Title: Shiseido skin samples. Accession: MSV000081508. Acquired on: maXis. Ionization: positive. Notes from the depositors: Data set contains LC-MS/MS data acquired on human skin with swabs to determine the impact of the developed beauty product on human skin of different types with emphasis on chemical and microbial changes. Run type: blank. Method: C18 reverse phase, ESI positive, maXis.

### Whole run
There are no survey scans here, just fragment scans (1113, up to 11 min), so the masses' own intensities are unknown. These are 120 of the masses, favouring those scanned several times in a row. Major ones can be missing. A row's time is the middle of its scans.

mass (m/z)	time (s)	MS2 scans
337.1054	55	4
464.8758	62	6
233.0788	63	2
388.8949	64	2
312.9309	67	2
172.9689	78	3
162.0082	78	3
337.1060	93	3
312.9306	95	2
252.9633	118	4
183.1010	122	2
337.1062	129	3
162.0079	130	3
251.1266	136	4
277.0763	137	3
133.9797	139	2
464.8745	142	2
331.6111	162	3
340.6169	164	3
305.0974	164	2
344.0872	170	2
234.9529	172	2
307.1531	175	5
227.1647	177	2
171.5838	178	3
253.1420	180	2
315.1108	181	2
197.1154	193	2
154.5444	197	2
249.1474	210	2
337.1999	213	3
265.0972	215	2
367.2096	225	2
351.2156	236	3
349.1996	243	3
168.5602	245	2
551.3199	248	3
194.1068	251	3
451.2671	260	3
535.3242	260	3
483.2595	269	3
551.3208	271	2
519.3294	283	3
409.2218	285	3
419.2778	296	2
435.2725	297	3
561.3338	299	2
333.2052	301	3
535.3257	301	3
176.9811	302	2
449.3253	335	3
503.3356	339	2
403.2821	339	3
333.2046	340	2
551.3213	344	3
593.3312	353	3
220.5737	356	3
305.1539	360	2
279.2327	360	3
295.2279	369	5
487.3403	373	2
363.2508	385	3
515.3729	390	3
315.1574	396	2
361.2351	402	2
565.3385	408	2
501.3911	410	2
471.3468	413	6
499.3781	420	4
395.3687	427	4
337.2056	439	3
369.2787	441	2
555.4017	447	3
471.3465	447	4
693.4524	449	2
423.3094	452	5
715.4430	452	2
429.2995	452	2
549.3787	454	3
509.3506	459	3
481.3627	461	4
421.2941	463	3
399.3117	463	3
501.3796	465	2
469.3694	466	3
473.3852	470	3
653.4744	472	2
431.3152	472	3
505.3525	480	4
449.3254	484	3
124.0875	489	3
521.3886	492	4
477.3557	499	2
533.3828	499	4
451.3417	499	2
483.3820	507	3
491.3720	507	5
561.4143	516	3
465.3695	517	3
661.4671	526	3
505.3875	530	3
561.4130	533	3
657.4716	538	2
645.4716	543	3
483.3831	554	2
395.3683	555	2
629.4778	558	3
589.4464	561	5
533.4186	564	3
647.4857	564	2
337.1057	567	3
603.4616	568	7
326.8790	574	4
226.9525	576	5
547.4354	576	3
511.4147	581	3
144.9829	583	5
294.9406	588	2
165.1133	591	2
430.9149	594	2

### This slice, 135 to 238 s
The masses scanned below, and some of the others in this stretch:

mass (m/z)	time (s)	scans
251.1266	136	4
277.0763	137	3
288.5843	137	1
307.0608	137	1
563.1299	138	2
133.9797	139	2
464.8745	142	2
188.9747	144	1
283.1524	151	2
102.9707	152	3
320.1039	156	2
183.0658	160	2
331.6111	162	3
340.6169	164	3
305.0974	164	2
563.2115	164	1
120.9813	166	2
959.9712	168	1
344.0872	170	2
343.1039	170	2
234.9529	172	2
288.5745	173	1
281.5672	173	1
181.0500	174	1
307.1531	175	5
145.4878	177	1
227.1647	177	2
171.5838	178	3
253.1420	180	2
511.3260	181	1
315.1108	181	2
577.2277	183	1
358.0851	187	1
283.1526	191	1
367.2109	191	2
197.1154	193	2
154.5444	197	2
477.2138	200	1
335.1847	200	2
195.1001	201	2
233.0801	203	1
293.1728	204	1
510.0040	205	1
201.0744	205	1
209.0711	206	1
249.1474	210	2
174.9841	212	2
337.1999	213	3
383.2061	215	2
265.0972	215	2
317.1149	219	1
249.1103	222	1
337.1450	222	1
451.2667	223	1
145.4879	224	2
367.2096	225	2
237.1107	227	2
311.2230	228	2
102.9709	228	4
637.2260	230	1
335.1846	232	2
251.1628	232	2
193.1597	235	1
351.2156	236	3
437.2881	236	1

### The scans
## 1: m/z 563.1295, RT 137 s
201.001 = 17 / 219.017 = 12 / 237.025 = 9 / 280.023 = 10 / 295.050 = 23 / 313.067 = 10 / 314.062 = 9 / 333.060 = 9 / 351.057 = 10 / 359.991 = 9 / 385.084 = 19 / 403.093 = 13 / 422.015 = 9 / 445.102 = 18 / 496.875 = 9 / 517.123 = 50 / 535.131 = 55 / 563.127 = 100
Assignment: Mass differences fit CO to 535.131, CH2O2 to 517.123. Tentative formulas, best first: C28H23N2O11+, score 0.12. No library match.

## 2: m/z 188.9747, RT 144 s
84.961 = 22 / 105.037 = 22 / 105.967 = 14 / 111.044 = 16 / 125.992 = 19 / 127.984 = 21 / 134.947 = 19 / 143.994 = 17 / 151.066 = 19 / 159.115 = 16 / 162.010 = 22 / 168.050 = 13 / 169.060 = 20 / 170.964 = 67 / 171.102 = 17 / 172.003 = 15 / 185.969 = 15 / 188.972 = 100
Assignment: Likely inorganic or metal-containing ion. A better scan would help confirm this. Estimated probability 0.78.

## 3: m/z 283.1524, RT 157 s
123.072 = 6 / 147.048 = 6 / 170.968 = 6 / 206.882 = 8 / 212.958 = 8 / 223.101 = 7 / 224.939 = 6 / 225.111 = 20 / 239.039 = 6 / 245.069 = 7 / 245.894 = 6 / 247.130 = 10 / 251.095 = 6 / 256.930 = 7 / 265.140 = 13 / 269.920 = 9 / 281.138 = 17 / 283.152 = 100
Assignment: Mass differences fit H2O to 265.140, 2 H2O to 247.130. Formula: undetermined. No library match.

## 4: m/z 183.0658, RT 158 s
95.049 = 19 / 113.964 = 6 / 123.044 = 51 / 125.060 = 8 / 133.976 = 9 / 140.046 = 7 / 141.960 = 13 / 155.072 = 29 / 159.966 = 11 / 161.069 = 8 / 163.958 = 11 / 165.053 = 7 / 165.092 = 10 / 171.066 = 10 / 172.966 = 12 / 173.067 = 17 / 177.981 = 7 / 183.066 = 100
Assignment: [M+H]+ of C9H10O4; a weak lead is Syringaldehyde, COc1cc(C=O)cc(OC)c1O or something close to it. Estimated probability 0.55.
Fragment ions: 95.049 = C6H7O+ (loss of C3H4O3); 123.044 = C7H7O2+ (loss of C2H4O2); 125.060 = C7H9O2+ (loss of C2H2O2); 155.072 = C8H11O3+ (loss of CO); 165.053 = C9H9O3+ (loss of H2O); 183.066 = precursor
Chance of each structure for C9H10O4 [M+H]+: 25% Syringaldehyde, COc1cc(C=O)cc(OC)c1O; 75% none of these

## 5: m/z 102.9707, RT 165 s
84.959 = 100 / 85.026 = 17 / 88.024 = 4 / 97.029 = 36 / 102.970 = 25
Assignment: Likely inorganic or metal-containing ion. A better scan would help confirm this. Estimated probability 0.78.

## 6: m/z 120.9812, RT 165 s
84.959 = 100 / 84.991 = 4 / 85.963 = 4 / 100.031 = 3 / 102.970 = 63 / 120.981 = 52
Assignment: Likely inorganic or metal-containing ion. Estimated probability 0.80.

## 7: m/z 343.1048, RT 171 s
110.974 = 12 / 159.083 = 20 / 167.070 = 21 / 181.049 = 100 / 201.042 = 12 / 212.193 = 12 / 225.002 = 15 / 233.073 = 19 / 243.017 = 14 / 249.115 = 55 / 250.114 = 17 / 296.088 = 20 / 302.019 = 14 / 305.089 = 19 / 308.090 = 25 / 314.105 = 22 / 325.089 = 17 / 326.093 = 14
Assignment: Tentative composition C15H19O9+. A better scan would help confirm this. Estimated probability 0.74.
Fragment ions: 167.070 = C9H11O3+ (loss of C6H8O6); 181.049 = C9H9O4+ (loss of C6H10O5); 201.042 = C8H9O6+ (loss of C7H10O3); 225.002 = C9H5O7+ (loss of C6H14O2); 305.089 = C12H17O9+ (loss of C3H2); 325.089 = C15H17O8+ (loss of H2O)
Chance of each structure: 30% COc1cc(C(=O)OCC2OC(O)C(O)C(O)C2O)cc(OC)c1O as [M+H-H2O]+; 3% COc1cc2cc(OC)c1OC1OC(COC2=O)C(O)C(O)C1O as [M+H]+; 3% COc1cc(C(=O)OC2C(O)OC(CO)C(O)C2O)cc(OC)c1O as [M+H-H2O]+; 64% none of these

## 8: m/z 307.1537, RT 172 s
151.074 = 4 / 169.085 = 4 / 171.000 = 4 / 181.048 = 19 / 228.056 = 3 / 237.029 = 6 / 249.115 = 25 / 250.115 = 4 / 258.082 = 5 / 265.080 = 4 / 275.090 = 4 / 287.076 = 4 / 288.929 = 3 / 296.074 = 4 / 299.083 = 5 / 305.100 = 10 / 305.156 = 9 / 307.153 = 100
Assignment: Tentative composition C15H24NaO5+. This spectrum alone may not be enough to confirm it.

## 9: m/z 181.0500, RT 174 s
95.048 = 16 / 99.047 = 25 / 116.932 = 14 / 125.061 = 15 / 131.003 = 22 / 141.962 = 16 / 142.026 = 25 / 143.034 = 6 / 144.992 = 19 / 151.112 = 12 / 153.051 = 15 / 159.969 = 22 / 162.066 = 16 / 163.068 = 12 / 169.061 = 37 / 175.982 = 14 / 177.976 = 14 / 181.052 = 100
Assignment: Tentative composition C9H9O4+. This spectrum alone may not be enough to confirm it. Much of the strong signal is not assigned to this ion.

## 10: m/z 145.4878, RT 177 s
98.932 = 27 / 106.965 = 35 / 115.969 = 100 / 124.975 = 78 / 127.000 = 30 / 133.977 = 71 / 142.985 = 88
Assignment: Likely inorganic or metal-containing ion. Estimated probability 0.80.

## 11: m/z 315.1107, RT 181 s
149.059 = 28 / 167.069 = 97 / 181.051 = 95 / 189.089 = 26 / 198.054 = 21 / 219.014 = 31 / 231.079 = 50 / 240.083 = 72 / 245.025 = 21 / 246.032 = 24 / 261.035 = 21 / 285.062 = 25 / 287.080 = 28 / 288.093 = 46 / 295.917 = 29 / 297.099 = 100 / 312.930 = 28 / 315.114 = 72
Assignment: Mass differences fit H2O to 297.099, C2H4 to 287.080. Tentative formulas, best first: C15H15N4O4+, score 0.29. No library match.

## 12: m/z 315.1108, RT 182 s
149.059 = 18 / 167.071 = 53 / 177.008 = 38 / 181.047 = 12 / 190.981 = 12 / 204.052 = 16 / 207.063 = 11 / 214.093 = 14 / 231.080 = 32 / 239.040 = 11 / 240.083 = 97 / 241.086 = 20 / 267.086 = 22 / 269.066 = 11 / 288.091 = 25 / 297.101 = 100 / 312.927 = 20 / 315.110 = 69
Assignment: Mass differences fit H2O to 297.101, C2H6O to 269.066. Formula: undetermined. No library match.

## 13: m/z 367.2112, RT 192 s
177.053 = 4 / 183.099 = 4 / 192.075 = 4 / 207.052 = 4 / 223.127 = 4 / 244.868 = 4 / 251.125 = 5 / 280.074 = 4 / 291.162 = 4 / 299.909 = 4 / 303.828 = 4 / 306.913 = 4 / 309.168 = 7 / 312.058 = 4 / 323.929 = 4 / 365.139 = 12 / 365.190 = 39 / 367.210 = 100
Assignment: Tentative composition C18H32NaO6+. Another ion of the same compound would help confirm this.

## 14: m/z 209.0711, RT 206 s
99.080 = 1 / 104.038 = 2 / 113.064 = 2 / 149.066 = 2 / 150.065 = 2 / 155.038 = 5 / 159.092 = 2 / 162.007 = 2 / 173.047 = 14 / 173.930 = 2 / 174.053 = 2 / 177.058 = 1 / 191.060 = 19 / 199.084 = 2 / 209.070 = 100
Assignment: Mass differences fit H2O to 191.060, 3 H2O to 155.038. Formula: undetermined. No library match.

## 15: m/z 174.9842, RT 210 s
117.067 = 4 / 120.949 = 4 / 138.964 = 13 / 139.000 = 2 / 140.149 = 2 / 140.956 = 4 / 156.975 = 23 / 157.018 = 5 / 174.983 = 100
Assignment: Likely inorganic or metal-containing ion. Estimated probability 0.80.

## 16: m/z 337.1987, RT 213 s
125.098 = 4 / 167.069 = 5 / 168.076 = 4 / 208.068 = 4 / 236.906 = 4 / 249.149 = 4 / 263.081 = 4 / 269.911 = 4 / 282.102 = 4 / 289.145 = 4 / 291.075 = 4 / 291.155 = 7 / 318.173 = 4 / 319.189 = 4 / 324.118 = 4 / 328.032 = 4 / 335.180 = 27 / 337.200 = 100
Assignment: Mass differences fit H2O to 319.189, C2H6O to 291.155. Formula: undetermined. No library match.

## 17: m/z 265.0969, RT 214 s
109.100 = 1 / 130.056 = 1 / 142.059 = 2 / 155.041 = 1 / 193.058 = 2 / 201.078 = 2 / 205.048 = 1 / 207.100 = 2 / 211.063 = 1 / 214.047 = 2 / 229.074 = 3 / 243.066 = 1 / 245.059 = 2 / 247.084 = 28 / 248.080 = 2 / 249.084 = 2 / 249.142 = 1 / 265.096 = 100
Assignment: Tentative composition C16H13N2O2+. Estimated probability 0.69.
Fragment ions: 229.074 = C16H9N2+ (loss of 2 H2O); 247.084 = C16H11N2O+ (loss of H2O); 265.096 = precursor

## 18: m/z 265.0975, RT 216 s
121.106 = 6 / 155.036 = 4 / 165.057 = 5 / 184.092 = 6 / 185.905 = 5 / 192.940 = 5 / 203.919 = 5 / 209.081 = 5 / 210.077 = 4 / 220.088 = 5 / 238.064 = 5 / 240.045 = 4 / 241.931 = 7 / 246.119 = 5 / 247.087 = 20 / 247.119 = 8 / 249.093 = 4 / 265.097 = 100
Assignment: Mass differences fit H2O to 247.087. Formula: undetermined. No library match.

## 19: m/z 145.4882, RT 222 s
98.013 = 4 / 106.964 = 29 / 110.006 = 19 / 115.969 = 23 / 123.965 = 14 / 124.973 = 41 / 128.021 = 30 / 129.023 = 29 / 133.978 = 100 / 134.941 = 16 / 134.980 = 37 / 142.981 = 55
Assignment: Likely inorganic or metal-containing ion. Estimated probability 0.80.

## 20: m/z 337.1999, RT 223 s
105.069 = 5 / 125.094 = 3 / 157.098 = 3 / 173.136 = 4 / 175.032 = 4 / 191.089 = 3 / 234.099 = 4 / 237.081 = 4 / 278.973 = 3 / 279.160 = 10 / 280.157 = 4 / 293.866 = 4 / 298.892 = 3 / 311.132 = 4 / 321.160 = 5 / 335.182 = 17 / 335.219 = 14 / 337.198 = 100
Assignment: Tentative composition C17H30NaO5+. This spectrum alone may not be enough to confirm it.

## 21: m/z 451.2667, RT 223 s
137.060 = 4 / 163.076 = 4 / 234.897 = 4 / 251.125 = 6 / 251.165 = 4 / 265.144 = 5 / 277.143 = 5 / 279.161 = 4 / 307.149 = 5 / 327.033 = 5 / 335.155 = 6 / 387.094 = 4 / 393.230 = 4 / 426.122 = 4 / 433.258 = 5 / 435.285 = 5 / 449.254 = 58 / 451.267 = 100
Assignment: Tentative formulas, best first: C23H40NaO7+, score 0.17. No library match.

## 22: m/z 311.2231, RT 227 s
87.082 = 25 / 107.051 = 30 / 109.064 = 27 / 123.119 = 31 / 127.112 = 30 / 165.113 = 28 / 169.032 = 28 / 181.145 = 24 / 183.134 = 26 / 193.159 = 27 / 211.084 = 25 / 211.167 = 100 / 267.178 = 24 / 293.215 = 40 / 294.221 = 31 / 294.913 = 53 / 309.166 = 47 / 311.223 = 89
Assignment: Tentative composition C18H31O4+. A better scan would help confirm this.

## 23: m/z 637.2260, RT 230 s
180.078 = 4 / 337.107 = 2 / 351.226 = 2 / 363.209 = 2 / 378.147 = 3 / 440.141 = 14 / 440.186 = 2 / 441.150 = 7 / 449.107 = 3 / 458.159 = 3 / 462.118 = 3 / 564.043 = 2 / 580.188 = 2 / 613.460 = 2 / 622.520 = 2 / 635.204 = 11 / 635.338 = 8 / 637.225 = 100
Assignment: Tentative composition C32H38NaO12+. Estimated probability 0.70.
Fragment ions: 351.226 = C22H32NaO2+; 637.225 = precursor
Chance of each structure for C32H38O12 [M+Na]+: 14% buddlenol C, COc1cc(C(O)C(CO)Oc2c(OC)cc(C3OCC4C(c5cc(OC)c(O)c(OC)c5)OCC34)cc2OC)ccc1O; 6% COc1ccc(C(O)C(CO)Oc2c(OC)cc(C3OCC4C(c5cc(OC)c(O)c(OC)c5)OCC34)cc2OC)cc1O; 6% COc1cc(C(O)C(CO)Oc2c(OC)cc(C3OC(c4cc(OC)c(O)c(OC)c4)C4COCC34)cc2OC)ccc1O; 4% COc1cc(C(O)C(OC)Oc2c(OC)cc(C3OCC4C(c5cc(OC)c(O)c(OC)c5)OCC34)cc2OC)ccc1O; 4% COc1cc(C2OCC3C(c4cc(OC)c(OC(CO)C(O)c5cccc(O)c5OC)c(OC)c4)OCC23)cc(OC)c1O; 66% none of these

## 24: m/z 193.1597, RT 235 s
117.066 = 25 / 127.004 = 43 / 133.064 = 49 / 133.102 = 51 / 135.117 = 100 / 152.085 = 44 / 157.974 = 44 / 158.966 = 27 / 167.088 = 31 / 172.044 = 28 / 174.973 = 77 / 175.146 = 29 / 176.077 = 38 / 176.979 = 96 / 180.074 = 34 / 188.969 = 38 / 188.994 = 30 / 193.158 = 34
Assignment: Tentative composition C13H21O+. Much of the strong signal is not assigned to this ion.

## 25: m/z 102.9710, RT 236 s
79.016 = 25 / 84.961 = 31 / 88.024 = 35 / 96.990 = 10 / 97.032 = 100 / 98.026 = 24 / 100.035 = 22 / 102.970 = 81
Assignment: Mass differences fit H2O to 84.961. Formula: undetermined. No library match.

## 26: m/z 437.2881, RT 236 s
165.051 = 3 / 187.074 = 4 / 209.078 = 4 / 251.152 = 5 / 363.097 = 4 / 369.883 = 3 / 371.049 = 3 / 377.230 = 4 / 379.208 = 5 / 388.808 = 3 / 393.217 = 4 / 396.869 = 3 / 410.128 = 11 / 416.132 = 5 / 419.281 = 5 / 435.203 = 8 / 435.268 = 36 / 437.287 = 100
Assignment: Mass differences fit H2O to 419.281. Tentative formulas, best first: C20H41N2O8+, score 0.13. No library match.

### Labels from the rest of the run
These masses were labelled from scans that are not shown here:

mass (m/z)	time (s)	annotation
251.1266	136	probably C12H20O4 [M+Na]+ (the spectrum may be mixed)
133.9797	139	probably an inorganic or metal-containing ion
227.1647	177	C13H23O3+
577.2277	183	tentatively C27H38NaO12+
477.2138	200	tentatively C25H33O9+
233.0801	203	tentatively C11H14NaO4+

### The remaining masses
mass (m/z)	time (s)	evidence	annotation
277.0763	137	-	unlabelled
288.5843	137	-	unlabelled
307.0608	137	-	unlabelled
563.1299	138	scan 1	unlabelled
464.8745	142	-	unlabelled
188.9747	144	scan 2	probably an inorganic or metal-containing ion
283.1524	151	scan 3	unlabelled
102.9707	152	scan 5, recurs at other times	probably an inorganic or metal-containing ion (perhaps background, or a peak's tail)
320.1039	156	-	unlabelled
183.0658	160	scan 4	tentatively Syringaldehyde or an isomer, C9H10O4 [M+H]+
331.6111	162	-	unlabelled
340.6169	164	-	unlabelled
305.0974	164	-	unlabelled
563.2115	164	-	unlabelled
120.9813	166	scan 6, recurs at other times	probably an inorganic or metal-containing ion (perhaps background, or a peak's tail)
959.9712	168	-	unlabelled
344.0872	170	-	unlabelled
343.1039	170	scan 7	tentatively C15H19O9+
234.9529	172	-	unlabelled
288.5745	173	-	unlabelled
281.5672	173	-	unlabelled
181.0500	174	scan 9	tentatively C9H9O4+ (the spectrum may be mixed)
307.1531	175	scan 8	tentatively C15H24NaO5+
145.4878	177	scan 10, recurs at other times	probably an inorganic or metal-containing ion (perhaps background, or a peak's tail)
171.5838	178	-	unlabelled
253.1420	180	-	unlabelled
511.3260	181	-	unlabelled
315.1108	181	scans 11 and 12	unlabelled
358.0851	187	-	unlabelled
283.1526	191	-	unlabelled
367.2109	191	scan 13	tentatively C18H32NaO6+
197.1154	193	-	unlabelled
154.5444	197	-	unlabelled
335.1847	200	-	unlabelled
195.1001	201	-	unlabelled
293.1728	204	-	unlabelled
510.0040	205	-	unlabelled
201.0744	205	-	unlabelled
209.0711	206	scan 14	unlabelled
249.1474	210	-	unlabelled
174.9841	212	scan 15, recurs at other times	probably an inorganic or metal-containing ion (perhaps background, or a peak's tail)
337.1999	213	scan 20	tentatively C17H30NaO5+
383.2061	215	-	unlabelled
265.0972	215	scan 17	tentatively C16H13N2O2+
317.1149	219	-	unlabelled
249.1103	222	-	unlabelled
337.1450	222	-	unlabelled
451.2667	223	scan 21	unlabelled
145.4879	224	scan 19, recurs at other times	probably an inorganic or metal-containing ion (perhaps background, or a peak's tail)
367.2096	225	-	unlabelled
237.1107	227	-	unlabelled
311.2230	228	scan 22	tentatively C18H31O4+
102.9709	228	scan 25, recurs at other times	unlabelled (perhaps background, or a peak's tail)
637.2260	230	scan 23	tentatively C32H38NaO12+
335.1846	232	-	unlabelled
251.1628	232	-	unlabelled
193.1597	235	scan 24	tentatively C13H21O+ (the spectrum may be mixed)
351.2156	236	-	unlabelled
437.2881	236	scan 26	unlabelled